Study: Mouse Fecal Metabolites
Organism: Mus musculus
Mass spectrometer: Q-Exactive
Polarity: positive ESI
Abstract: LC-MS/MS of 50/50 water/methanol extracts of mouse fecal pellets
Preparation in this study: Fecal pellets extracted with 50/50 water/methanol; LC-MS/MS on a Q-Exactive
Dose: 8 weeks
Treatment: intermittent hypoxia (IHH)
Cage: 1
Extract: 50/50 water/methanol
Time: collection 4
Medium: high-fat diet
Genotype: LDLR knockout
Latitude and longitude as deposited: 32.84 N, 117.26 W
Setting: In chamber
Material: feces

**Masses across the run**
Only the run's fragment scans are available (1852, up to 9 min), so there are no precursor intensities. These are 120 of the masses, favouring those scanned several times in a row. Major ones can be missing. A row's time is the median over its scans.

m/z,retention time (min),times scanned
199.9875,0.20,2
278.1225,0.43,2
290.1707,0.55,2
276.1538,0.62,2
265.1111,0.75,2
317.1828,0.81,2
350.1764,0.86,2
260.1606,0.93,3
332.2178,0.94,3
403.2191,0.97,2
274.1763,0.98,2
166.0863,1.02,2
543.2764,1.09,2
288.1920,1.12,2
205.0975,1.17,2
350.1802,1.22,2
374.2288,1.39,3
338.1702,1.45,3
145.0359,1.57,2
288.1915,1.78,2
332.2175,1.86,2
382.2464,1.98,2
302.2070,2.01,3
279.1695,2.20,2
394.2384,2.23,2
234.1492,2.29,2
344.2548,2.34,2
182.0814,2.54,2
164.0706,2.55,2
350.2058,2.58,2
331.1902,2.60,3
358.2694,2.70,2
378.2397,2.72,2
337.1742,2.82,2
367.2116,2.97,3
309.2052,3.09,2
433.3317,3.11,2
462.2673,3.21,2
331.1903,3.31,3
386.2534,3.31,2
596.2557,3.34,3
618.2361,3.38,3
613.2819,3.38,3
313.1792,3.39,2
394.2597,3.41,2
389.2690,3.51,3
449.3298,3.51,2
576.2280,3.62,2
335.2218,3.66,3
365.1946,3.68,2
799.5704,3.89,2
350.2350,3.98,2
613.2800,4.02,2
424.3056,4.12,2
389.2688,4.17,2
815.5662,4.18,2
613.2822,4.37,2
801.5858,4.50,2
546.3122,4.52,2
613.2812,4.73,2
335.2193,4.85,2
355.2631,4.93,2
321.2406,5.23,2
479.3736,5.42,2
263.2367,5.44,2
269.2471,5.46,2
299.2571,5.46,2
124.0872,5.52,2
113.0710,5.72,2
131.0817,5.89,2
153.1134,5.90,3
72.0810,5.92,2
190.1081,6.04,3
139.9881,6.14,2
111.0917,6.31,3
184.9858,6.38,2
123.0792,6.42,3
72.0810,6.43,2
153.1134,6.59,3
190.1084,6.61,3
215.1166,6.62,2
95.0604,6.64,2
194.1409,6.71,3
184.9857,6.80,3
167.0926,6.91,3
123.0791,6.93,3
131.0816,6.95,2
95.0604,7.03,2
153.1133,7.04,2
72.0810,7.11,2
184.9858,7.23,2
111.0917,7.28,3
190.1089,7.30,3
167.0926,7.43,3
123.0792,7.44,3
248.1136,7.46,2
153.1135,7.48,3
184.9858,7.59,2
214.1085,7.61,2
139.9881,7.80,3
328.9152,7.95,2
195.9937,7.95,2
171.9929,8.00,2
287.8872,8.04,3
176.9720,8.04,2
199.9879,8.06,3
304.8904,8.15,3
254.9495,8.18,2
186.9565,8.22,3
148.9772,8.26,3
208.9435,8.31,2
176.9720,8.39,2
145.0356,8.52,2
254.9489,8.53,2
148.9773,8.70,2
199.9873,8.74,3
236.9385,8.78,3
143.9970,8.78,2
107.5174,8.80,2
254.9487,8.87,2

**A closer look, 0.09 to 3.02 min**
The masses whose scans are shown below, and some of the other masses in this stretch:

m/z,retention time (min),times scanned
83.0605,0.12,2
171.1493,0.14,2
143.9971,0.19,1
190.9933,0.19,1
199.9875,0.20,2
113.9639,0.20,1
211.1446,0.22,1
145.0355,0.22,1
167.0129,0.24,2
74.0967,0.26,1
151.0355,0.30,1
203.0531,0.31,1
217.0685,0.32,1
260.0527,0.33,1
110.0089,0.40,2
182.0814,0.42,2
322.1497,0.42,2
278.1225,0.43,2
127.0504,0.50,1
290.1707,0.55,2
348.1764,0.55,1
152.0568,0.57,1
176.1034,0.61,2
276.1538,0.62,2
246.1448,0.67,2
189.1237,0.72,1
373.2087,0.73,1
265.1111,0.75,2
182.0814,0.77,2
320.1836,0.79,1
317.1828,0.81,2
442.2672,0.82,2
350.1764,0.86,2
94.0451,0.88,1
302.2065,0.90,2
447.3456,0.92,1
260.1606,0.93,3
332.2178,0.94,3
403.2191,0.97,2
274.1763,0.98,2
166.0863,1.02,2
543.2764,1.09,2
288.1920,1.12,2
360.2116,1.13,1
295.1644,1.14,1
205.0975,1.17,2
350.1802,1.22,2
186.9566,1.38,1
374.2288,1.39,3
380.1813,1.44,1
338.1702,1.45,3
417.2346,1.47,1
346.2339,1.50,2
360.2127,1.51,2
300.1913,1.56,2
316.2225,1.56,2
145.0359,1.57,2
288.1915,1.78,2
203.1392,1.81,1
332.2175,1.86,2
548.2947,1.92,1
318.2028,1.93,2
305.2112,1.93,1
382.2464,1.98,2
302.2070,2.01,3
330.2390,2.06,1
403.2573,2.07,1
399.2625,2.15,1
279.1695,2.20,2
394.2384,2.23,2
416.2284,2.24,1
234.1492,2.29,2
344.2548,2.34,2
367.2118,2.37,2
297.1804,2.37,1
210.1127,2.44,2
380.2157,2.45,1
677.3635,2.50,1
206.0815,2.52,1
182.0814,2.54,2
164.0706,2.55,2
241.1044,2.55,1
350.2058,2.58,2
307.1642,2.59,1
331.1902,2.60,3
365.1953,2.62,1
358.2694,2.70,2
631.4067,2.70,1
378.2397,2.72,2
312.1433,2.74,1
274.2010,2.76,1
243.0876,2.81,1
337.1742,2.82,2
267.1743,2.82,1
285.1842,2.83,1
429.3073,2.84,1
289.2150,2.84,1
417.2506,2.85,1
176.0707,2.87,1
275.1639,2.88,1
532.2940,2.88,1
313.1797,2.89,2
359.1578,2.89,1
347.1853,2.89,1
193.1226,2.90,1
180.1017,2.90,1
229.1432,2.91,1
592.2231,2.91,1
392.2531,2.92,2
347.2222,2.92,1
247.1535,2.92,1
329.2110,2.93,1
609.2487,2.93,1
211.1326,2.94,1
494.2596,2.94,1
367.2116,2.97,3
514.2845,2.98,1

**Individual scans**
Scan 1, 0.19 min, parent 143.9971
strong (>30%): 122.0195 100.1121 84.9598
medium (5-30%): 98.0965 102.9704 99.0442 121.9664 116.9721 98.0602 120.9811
Reads as inorganic or metal-containing ion. A better scan would help confirm this.

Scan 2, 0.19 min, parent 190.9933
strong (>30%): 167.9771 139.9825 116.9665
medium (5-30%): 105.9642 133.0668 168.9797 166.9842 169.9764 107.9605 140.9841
Reads as inorganic or metal-containing ion.

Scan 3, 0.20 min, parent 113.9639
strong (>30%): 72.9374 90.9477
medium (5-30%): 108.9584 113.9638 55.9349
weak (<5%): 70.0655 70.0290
Probably not a sample metabolite as such: iron adduct ion, FeC2H4NO+.

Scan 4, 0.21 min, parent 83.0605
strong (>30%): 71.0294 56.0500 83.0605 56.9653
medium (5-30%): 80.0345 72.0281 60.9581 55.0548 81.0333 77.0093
The ion is C4H7N2+. A better scan would help confirm this. Some main peaks are unassigned, so the spectrum may be mixed.

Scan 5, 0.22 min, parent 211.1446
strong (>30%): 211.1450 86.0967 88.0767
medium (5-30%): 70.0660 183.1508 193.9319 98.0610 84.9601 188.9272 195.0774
[M+H]+ of C11H18N2O2; a weak lead is Cyclo(proline-leucine), CC(C)CC1NC(=O)C2CCCN2C1=O or something close to it. Likely class: Carboxylic acids and derivatives.
Candidates for C11H18N2O2 [M+H]+, with the chance of each: 32% Cyclo(proline-leucine), CC(C)CC1NC(=O)C2CCCN2C1=O | 4% CC(C)CC1C(=O)NC2CCCN2C1=O | 64% something else
Annotated peaks: 211.1450 = C11H19N2O2+ precursor | 98.0610 = C5H8NO+ | 88.0767 = C4H10NO+ | 86.0967 = C5H12N+ | 70.0660 = C4H8N+

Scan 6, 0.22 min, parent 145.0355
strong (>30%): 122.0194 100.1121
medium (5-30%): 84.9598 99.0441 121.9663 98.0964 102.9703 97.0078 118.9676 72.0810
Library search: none. No confident formula.

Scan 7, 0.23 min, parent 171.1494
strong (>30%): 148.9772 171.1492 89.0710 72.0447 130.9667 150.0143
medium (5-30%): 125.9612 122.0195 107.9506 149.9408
Best ion formula, uncertain: C9H19N2O+. Some main peaks are unassigned, so the spectrum may be mixed.

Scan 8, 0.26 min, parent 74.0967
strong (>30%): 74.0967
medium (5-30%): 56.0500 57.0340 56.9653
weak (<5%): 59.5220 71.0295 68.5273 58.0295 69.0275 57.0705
Best ion formula, uncertain: C4H12N+.

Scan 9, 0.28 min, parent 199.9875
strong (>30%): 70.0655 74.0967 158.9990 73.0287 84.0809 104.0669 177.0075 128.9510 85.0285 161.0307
Reads as inorganic or metal-containing ion. A better scan would help confirm this.

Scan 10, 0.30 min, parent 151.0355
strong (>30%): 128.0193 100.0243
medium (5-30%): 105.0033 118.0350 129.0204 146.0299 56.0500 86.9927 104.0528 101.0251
Probably not a sample metabolite as such: magnesium adduct ion, MgC5H7N2O2+.

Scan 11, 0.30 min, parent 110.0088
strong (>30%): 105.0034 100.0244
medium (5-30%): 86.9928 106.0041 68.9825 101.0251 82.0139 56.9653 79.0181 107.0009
Probably not a sample metabolite as such: magnesium adduct ion, MgC3H4NO2+.

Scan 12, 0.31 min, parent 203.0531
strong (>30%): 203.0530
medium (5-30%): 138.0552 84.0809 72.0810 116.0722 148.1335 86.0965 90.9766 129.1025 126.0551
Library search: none. No confident formula.

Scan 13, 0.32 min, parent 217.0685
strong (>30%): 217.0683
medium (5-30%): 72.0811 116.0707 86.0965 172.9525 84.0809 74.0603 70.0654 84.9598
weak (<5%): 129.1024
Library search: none. No confident formula. By mass alone: 74.0603 C3H8NO+, 70.0654 C4H8N+. Commonly read as 70.0654 (proline immonium), though other structures fit.

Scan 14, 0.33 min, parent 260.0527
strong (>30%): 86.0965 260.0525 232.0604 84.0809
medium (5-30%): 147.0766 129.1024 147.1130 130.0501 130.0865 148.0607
Ion C8H15KNO6+, likely [M+K]+ of C8H15NO6; structure open. Another ion of the same compound would help confirm this.
Annotated peaks: 260.0525 = C8H15KNO6+ precursor | 148.0607 = C5H10NO4+ | 130.0865 = C6H12NO2+ | 130.0501 = C5H8NO3+ | 86.0965 = C5H12N+ | 84.0809 = C5H10N+

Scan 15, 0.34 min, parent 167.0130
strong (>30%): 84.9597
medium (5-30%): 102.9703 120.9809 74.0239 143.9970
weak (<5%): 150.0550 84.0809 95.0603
Reads as inorganic or metal-containing ion.

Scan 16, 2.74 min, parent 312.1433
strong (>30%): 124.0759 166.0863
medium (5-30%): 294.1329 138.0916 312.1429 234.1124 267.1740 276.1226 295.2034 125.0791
Ion C15H22NO6+, likely [M+H]+ of C15H21NO6; structure open.
Candidates for C15H21NO6 [M+H]+, with the chance of each: 14% Domoic acid, CC(=CC=CC(C)C(=O)O)C1CNC(C(=O)O)C1CC(=O)O | 86% something else
Annotated peaks: 312.1429 = C15H22NO6+ precursor | 294.1329 = C15H20NO5+ loss of H2O | 276.1226 = C15H18NO4+ loss of 2 H2O | 234.1124 = C13H16NO3+ loss of C2H6O3 | 166.0863 = C9H12NO2+ | 138.0916 = C8H12NO+ | 124.0759 = C7H10NO+

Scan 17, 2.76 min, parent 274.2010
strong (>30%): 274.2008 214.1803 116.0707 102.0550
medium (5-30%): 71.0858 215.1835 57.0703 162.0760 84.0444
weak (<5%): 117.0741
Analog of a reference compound (CCCCCCCCNC(CC(=O)O)C(=O)O); mass difference +28.0313, +C2H4. So [M+H]+ of C14H27NO4. The link is tentative.
Annotated peaks: 274.2008 = C14H28NO4+ precursor | 214.1803 = C12H24NO2+ loss of C2H4O2 | 162.0760 = C6H12NO4+ | 116.0707 = C5H10NO2+ | 102.0550 = C4H8NO2+ | 84.0444 = C4H6NO+ | 71.0858 = C5H11+ | 57.0703 = C4H9+

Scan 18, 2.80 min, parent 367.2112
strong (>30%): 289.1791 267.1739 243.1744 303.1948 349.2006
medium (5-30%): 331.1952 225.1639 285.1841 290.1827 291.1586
The ion is best explained as C20H31O6+.
Annotated peaks: 349.2006 = C20H29O5+ loss of H2O | 303.1948 = C19H27O3+ loss of CH2O2 + H2O | 291.1586 = C17H23O4+ loss of C3H8O2 | 289.1791 = C18H25O3+ loss of C2H6O3 | 285.1841 = C19H25O2+ | 267.1739 = C19H23O+ | 243.1744 = C17H23O+ | 225.1639 = C17H21+

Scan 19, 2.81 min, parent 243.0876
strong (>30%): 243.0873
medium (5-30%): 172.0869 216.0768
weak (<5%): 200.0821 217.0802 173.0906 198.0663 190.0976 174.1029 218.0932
C12H10N4O2, seen as [M+H]+. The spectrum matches lumichrome, Cc1cc2nc3nc(O)nc(O)c3nc2cc1C (MSI level 2). Regioisomers cannot be ruled out by MS2.
Annotated peaks: 243.0873 = C12H11N4O2+ precursor | 216.0768 = C11H10N3O2+ loss of HCN | 200.0821 = C11H10N3O+ loss of HNCO | 198.0663 = C11H8N3O+ loss of CH3NO | 172.0869 = C10H10N3+ loss of C2HNO2

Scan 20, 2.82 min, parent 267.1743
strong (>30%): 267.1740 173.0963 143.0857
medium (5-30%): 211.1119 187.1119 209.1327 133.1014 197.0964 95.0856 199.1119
The ion is C19H23O+.
Annotated peaks: 267.1740 = C19H23O+ precursor | 211.1119 = C15H15O+ loss of C4H8 | 209.1327 = C16H17+ loss of C3H6O | 199.1119 = C14H15O+ loss of C5H8 | 197.0964 = C14H13O+ loss of C5H10 | 187.1119 = C13H15O+ loss of C6H8 | 173.0963 = C12H13O+ loss of C7H10 | 143.0857 = C11H11+ | 133.1014 = C10H13+ | 95.0856 = C7H11+

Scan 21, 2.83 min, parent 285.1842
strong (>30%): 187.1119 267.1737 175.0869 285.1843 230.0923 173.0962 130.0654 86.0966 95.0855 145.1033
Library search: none. No confident formula. Losses from the precursor: H2O to 267.1737. By mass alone: 95.0855 C7H11+, 86.0966 C5H12N+. Commonly read as 86.0966 (leucine or isoleucine immonium), though other structures fit.

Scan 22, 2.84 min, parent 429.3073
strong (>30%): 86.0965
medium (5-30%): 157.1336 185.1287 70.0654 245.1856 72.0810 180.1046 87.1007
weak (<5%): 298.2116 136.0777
Ion C21H41N4O5+, likely [M+H]+ of C21H40N4O5; structure open. Likely class: Polypeptides.
Annotated peaks: 298.2116 = C15H28N3O3+ | 245.1856 = C12H25N2O3+ | 185.1287 = C9H17N2O2+ | 157.1336 = C8H17N2O+ | 86.0965 = C5H12N+ | 72.0810 = C4H10N+ | 70.0654 = C4H8N+

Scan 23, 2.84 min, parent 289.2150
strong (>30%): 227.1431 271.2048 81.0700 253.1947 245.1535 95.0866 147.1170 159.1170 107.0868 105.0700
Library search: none. No confident formula. Losses from the precursor: H2O to 271.2048, 2 H2O to 253.1947. By mass alone: 159.1170 C12H15+, 147.1170 C11H15+, 105.0700 C8H9+, 95.0866 C7H11+, 81.0700 C6H9+.

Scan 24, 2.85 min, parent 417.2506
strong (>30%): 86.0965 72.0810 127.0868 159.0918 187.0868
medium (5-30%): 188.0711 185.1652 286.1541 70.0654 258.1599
[M+H]+ of C22H32N4O4; a weak lead is CC(C)CC(NC(=O)C(N)C(C)C)C(=O)NC(Cc1c[nH]c2ccccc12)C(=O)O or something close to it. Likely class: Polypeptides.
Candidates for C22H32N4O4 [M+H]+, with the chance of each: 14% CC(C)CC(NC(=O)C(N)C(C)C)C(=O)NC(Cc1c[nH]c2ccccc12)C(=O)O | 5% CCC(C)C(NC(=O)C(N)C(C)C)C(=O)NC(Cc1c[nH]c2ccccc12)C(=O)O | 81% something else
Annotated peaks: 286.1541 = C16H20N3O2+ | 258.1599 = C15H20N3O+ | 188.0711 = C11H10NO2+ | 187.0868 = C11H11N2O+ | 185.1652 = C10H21N2O+ | 159.0918 = C10H11N2+ | 127.0868 = C6H11N2O+ | 86.0965 = C5H12N+ | 72.0810 = C4H10N+ | 70.0654 = C4H8N+

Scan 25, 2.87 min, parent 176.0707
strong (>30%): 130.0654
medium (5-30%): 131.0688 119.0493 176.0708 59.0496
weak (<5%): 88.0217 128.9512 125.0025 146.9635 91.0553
Ion C10H10NO2+, likely [M+H]+ of C10H9NO2; structure open. Likely class: Indoles and derivatives.
Candidates for C10H9NO2 [M+H]+, with the chance of each: 38% Indole-3-acetic acid, O=C(O)Cc1c[nH]c2ccccc12 | 62% something else
Annotated peaks: 176.0708 = C10H10NO2+ precursor | 130.0654 = C9H8N+ loss of CH2O2 | 119.0493 = C8H7O+ loss of C2H3NO

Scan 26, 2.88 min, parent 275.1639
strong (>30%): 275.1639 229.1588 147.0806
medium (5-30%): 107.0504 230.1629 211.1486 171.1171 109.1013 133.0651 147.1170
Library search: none. No confident formula. Losses from the precursor: CH2O2 to 229.1588, CH2O2 + H2O to 211.1486. By mass alone: 171.1171 C13H15+, 147.1170 C11H15+, 109.1013 C8H13+.

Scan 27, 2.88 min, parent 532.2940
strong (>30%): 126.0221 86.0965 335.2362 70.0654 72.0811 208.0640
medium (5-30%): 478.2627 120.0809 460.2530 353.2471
Ion C26H46NO8S+, likely [M+H]+ of C26H45NO8S; structure open. Likely class: Steroids and steroid derivatives.
Candidates for C26H45NO8S [M+H]+, with the chance of each: 4% CC(CCC(=O)NCCS(=O)(=O)O)C1CCC2(O)C3C(O)CC4CC(O)CC(O)C4(C)C3CCC12C | 3% CC(CCC(=O)NCCS(=O)(=O)O)C1CCC2C3C(O)C(O)C4CC(O)CCC4(C)C3CC(O)C12C (in silico) | 3% CC(CCC(=O)NCCS(=O)(=O)O)C1C(O)CC2C3C(O)C(O)C4CC(O)CCC4(C)C3CCC21C (in silico) | 90% something else
Annotated peaks: 478.2627 = C26H40NO5S+ loss of 3 H2O | 460.2530 = C26H38NO4S+ | 353.2471 = C24H33O2+ | 335.2362 = C24H31O+ | 208.0640 = C7H14NO4S+ | 126.0221 = C2H8NO3S+ | 120.0809 = C8H10N+ | 86.0965 = C5H12N+ | 72.0811 = C4H10N+ | 70.0654 = C4H8N+

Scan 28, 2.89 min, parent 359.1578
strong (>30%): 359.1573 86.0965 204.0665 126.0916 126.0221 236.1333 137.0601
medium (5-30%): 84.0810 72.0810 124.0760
Best ion formula, uncertain: C17H24N2NaO5+. A better scan would help confirm this.
Annotated peaks: 359.1573 = C17H24N2NaO5+ precursor | 204.0665 = C11H10NO3+ | 137.0601 = C8H9O2+ | 126.0916 = C7H12NO+ | 124.0760 = C7H10NO+ | 86.0965 = C5H12N+ | 84.0810 = C5H10N+ | 72.0810 = C4H10N+

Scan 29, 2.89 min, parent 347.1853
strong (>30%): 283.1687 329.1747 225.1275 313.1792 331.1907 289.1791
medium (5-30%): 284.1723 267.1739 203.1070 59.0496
The ion is C20H27O5+.
Annotated peaks: 329.1747 = C20H25O4+ loss of H2O | 289.1791 = C18H25O3+ loss of C2H2O2 | 283.1687 = C19H23O2+ loss of CH2O2 + H2O | 267.1739 = C19H23O+ loss of CH4O4 | 225.1275 = C16H17O+ | 203.1070 = C13H15O2+ | 59.0496 = C3H7O+

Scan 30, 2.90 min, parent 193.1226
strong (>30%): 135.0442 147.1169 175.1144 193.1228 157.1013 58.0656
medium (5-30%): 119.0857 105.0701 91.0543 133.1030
The ion is C12H17O2+. May be an in-source fragment.
Annotated peaks: 193.1228 = C12H17O2+ precursor | 157.1013 = C12H13+ loss of 2 H2O | 147.1169 = C11H15+ loss of CH2O2 | 135.0442 = C8H7O2+ loss of C4H10 | 119.0857 = C9H11+ loss of C3H6O2 | 105.0701 = C8H9+ loss of C4H8O2 | 91.0543 = C7H7+

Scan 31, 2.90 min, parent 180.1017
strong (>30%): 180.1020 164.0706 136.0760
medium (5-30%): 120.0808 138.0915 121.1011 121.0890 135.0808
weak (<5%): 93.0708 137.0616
The ion is C10H14NO2+. May be an in-source fragment.
Annotated peaks: 180.1020 = C10H14NO2+ precursor | 164.0706 = C9H10NO2+ loss of CH4 | 138.0915 = C8H12NO+ loss of C2H2O | 136.0760 = C8H10NO+ loss of C2H4O | 135.0808 = C9H11O+ loss of CH3NO | 121.1011 = C9H13+ loss of CHNO2 | 121.0890 = C8H11N+• | 120.0808 = C8H10N+ loss of C2H4O2 | 93.0708 = C7H9+ loss of C3H5NO2

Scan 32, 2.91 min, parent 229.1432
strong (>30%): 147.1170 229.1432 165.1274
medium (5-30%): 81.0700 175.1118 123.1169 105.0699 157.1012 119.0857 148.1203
The ion is C12H21O4+.
Annotated peaks: 229.1432 = C12H21O4+ precursor | 175.1118 = C12H15O+ loss of 3 H2O | 165.1274 = C11H17O+ loss of CH2O2 + H2O | 157.1012 = C12H13+ | 147.1170 = C11H15+ | 123.1169 = C9H15+ | 119.0857 = C9H11+ | 105.0699 = C8H9+ | 81.0700 = C6H9+

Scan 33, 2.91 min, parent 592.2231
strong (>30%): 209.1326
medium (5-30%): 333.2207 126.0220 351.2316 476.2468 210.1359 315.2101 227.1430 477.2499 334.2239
The ion is C26H42NO10S2+. Likely class: Steroids and steroid derivatives.
Annotated peaks: 476.2468 = C22H38NO10+ | 351.2316 = C24H31O2+ | 333.2207 = C24H29O+ | 315.2101 = C24H27+ | 227.1430 = C16H19O+ | 209.1326 = C16H17+ | 126.0220 = C2H8NO3S+

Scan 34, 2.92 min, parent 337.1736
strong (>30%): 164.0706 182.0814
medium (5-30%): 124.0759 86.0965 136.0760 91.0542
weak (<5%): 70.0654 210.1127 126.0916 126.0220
Best ion formula, uncertain: C17H25N2O5+. A better scan would help confirm this.
Annotated peaks: 210.1127 = C11H16NO3+ | 182.0814 = C9H12NO3+ | 164.0706 = C9H10NO2+ | 136.0760 = C8H10NO+ | 124.0759 = C7H10NO+ | 91.0542 = C7H7+ | 86.0965 = C5H12N+ | 70.0654 = C4H8N+

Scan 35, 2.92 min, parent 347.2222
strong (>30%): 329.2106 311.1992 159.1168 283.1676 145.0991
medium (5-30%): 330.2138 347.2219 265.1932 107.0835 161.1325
The ion is C21H31O4+. A better scan would help confirm this.
Annotated peaks: 347.2219 = C21H31O4+ precursor | 329.2106 = C21H29O3+ loss of H2O | 311.1992 = C21H27O2+ loss of 2 H2O | 161.1325 = C12H17+ | 159.1168 = C12H15+

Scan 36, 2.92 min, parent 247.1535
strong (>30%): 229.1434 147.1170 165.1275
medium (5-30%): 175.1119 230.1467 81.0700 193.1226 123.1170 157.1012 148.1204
Ion C12H23O5+, likely [M+H]+ of C12H22O5; structure open.
Annotated peaks: 229.1434 = C12H21O4+ loss of H2O | 193.1226 = C12H17O2+ loss of 3 H2O | 175.1119 = C12H15O+ | 165.1275 = C11H17O+ | 157.1012 = C12H13+ | 147.1170 = C11H15+ | 123.1170 = C9H15+ | 81.0700 = C6H9+

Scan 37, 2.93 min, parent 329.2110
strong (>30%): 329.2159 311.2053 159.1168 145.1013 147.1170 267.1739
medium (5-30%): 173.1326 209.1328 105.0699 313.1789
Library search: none. No confident formula. By mass alone: 173.1326 C13H17+, 159.1168 C12H15+, 147.1170 C11H15+, 145.1013 C11H13+, 105.0699 C8H9+.

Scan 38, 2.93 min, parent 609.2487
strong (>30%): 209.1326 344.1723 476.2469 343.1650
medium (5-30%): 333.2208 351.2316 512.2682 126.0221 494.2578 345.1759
Ion C26H45N2O10S2+, likely [M+NH4]+ of C26H41NO10S2; structure open.
Annotated peaks: 512.2682 = C26H42NO7S+ loss of H3NO3S | 494.2578 = C23H44NO6S2+ | 476.2469 = C22H38NO10+ | 126.0221 = C2H8NO3S+

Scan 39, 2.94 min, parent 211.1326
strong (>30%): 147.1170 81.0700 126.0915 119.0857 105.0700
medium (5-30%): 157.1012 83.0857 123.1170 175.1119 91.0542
Comes out with scan 36, and the two masses fit one molecule, C12H22O5, as [M+H]+ there and [M+H-2H2O]+ here. So this ion is probably C12H19O3+.
Annotated peaks: 175.1119 = C12H15O+ loss of 2 H2O | 157.1012 = C12H13+ loss of 3 H2O | 147.1170 = C11H15+ loss of CH2O2 + H2O | 123.1170 = C9H15+ loss of C3H4O3 | 119.0857 = C9H11+ loss of C3H8O3 | 105.0700 = C8H9+ | 91.0542 = C7H7+ | 83.0857 = C6H11+ | 81.0700 = C6H9+

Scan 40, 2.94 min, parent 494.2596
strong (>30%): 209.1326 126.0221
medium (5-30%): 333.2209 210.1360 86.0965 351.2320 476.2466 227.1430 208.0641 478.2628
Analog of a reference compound (CC(CCC(=O)NCCS(=O)(=O)O)C1CCC2C3C=CC4CC(=O)CCC4(C)C3CC(O)C12C); mass difference -2.0157, -H2. So [M+H]+ of C26H39NO6S. Treat the relationship as a lead only.
Annotated peaks: 476.2466 = C26H38NO5S+ loss of H2O | 351.2320 = C24H31O2+ | 333.2209 = C24H29O+ | 227.1430 = C16H19O+ | 209.1326 = C16H17+ | 208.0641 = C7H14NO4S+ | 126.0221 = C2H8NO3S+ | 86.0965 = C5H12N+

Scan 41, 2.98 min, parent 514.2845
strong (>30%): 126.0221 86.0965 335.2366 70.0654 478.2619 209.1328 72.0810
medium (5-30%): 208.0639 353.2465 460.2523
The ion is C26H44NO7S+. Likely class: Steroids and steroid derivatives.
Annotated peaks: 478.2619 = C26H40NO5S+ loss of 2 H2O | 460.2523 = C26H38NO4S+ loss of 3 H2O | 353.2465 = C24H33O2+ | 335.2366 = C24H31O+ | 209.1328 = C16H17+ | 208.0639 = C7H14NO4S+ | 126.0221 = C2H8NO3S+ | 86.0965 = C5H12N+ | 72.0810 = C4H10N+ | 70.0654 = C4H8N+

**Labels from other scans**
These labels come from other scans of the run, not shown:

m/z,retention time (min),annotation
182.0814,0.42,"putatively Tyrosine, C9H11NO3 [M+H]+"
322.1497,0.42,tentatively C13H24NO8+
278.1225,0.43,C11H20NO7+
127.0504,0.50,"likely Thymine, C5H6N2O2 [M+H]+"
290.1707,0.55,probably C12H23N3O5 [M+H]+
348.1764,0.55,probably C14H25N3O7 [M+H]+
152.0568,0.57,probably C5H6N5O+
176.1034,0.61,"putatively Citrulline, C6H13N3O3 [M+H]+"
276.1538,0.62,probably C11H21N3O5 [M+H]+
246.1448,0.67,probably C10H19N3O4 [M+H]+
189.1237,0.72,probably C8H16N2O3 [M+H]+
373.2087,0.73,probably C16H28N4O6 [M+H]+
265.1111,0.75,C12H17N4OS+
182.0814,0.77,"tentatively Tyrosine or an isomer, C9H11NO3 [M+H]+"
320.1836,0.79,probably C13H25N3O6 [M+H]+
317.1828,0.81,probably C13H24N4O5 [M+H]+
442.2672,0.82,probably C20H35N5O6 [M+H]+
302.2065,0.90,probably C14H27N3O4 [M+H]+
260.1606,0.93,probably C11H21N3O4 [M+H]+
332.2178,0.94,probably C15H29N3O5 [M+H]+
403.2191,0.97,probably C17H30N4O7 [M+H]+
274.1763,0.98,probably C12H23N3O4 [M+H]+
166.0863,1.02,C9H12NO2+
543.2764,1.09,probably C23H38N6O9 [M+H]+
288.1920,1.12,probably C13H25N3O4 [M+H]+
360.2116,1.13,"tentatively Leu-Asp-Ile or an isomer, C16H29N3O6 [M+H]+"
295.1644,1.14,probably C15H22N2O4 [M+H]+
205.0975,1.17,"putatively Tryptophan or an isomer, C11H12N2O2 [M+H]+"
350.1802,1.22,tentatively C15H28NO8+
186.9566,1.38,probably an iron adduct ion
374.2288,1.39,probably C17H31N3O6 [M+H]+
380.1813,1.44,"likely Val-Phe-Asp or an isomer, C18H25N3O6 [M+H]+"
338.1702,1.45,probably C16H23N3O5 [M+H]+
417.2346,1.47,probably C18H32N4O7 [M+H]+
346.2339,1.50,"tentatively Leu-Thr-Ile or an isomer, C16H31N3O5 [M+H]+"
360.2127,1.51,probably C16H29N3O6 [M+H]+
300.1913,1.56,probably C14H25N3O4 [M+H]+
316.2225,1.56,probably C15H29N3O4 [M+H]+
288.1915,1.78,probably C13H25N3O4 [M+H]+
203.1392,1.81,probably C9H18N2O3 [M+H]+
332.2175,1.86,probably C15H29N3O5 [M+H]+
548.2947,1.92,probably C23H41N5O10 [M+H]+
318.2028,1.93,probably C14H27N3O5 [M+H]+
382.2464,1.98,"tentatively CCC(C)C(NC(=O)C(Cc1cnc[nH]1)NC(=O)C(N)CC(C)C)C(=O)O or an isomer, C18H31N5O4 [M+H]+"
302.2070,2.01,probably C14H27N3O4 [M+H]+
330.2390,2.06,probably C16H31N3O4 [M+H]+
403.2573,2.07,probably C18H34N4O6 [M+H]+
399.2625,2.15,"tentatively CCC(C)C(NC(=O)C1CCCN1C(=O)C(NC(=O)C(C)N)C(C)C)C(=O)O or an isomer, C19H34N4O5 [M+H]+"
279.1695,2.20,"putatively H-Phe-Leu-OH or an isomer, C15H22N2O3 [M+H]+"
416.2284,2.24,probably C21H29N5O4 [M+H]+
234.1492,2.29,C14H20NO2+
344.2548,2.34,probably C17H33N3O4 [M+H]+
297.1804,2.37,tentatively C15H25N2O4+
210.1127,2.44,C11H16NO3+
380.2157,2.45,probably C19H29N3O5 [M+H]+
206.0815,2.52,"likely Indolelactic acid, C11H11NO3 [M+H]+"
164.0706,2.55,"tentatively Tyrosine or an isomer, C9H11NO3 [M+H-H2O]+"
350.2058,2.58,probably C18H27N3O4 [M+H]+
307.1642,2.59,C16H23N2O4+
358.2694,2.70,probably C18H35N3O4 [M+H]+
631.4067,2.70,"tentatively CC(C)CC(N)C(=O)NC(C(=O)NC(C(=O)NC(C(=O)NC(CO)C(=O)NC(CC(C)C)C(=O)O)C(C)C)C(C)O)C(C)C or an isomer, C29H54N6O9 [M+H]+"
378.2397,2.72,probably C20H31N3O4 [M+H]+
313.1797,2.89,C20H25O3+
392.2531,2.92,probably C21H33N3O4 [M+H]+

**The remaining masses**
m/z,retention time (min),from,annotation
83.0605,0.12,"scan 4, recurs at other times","probably C4H7N2+ (the spectrum may be mixed) (perhaps background, or a peak's tail)"
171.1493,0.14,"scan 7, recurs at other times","tentatively C9H19N2O+ (the spectrum may be mixed) (perhaps background, or a peak's tail)"
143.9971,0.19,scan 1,probably an inorganic or metal-containing ion
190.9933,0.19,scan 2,probably an inorganic or metal-containing ion
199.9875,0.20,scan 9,probably an inorganic or metal-containing ion
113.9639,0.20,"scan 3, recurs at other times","probably an iron adduct ion (perhaps background, or a peak's tail)"
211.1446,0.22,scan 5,"tentatively Cyclo(proline-leucine) or an isomer, C11H18N2O2 [M+H]+"
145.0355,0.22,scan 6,unknown
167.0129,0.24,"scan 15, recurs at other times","probably an inorganic or metal-containing ion (perhaps background, or a peak's tail)"
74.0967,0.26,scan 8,tentatively C4H12N+
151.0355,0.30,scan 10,probably a magnesium adduct ion
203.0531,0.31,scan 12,unknown
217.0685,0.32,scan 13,unknown
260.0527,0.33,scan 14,probably C8H15NO6 [M+K]+
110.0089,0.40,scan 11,probably a magnesium adduct ion
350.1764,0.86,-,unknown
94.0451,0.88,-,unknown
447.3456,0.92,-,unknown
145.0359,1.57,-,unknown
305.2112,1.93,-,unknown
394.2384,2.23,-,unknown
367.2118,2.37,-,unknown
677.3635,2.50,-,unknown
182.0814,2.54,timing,probably [M+H]+ of the molecule that gives 164.0706 (tentatively Tyrosine or an isomer)
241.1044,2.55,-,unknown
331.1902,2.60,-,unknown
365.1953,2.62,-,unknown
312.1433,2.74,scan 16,probably C15H21NO6 [M+H]+
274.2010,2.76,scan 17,probably C14H27NO4 [M+H]+
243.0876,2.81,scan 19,"putatively lumichrome, C12H10N4O2 [M+H]+"
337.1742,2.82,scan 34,tentatively C17H25N2O5+
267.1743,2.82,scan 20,C19H23O+
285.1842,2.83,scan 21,unknown
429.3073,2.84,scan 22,probably C21H40N4O5 [M+H]+
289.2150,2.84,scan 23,unknown
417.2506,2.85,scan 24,"tentatively CC(C)CC(NC(=O)C(N)C(C)C)C(=O)NC(Cc1c[nH]c2ccccc12)C(=O)O or an isomer, C22H32N4O4 [M+H]+"
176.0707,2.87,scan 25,probably C10H9NO2 [M+H]+
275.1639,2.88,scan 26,unknown
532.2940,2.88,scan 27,probably C26H45NO8S [M+H]+
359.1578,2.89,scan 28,tentatively C17H24N2NaO5+
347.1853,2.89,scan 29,C20H27O5+
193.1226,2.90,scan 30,C12H17O2+
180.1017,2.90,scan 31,C10H14NO2+
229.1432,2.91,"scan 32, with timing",probably [M+H-H2O]+ of the molecule that gives 247.1535 (C12H22O5)
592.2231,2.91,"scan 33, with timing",probably [M+H]+ of the molecule that gives 609.2487 (C26H41NO10S2)
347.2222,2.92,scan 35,probably C21H31O4+
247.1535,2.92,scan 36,probably C12H22O5 [M+H]+
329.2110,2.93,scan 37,unknown
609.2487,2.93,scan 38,probably C26H41NO10S2 [M+NH4]+
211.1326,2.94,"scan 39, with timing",probably [M+H-2H2O]+ of the molecule that gives 247.1535 (C12H22O5)
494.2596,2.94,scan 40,probably C26H39NO6S [M+H]+
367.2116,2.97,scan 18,C20H31O6+
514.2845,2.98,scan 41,C26H44NO7S+

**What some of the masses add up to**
- At 2.55 min, 2 masses probably come from one molecule, tentatively Tyrosine or an isomer (C9H11NO3): 164.0706 [M+H-H2O]+ and 182.0814 [M+H]+.
- At 2.92 min, 3 masses probably come from one molecule, C12H22O5: 247.1535 [M+H]+, 229.1432 [M+H-H2O]+ and 211.1326 [M+H-2H2O]+.
- At 2.93 min, 2 masses probably come from one molecule, C26H41NO10S2: 609.2487 [M+NH4]+ and 592.2231 [M+H]+.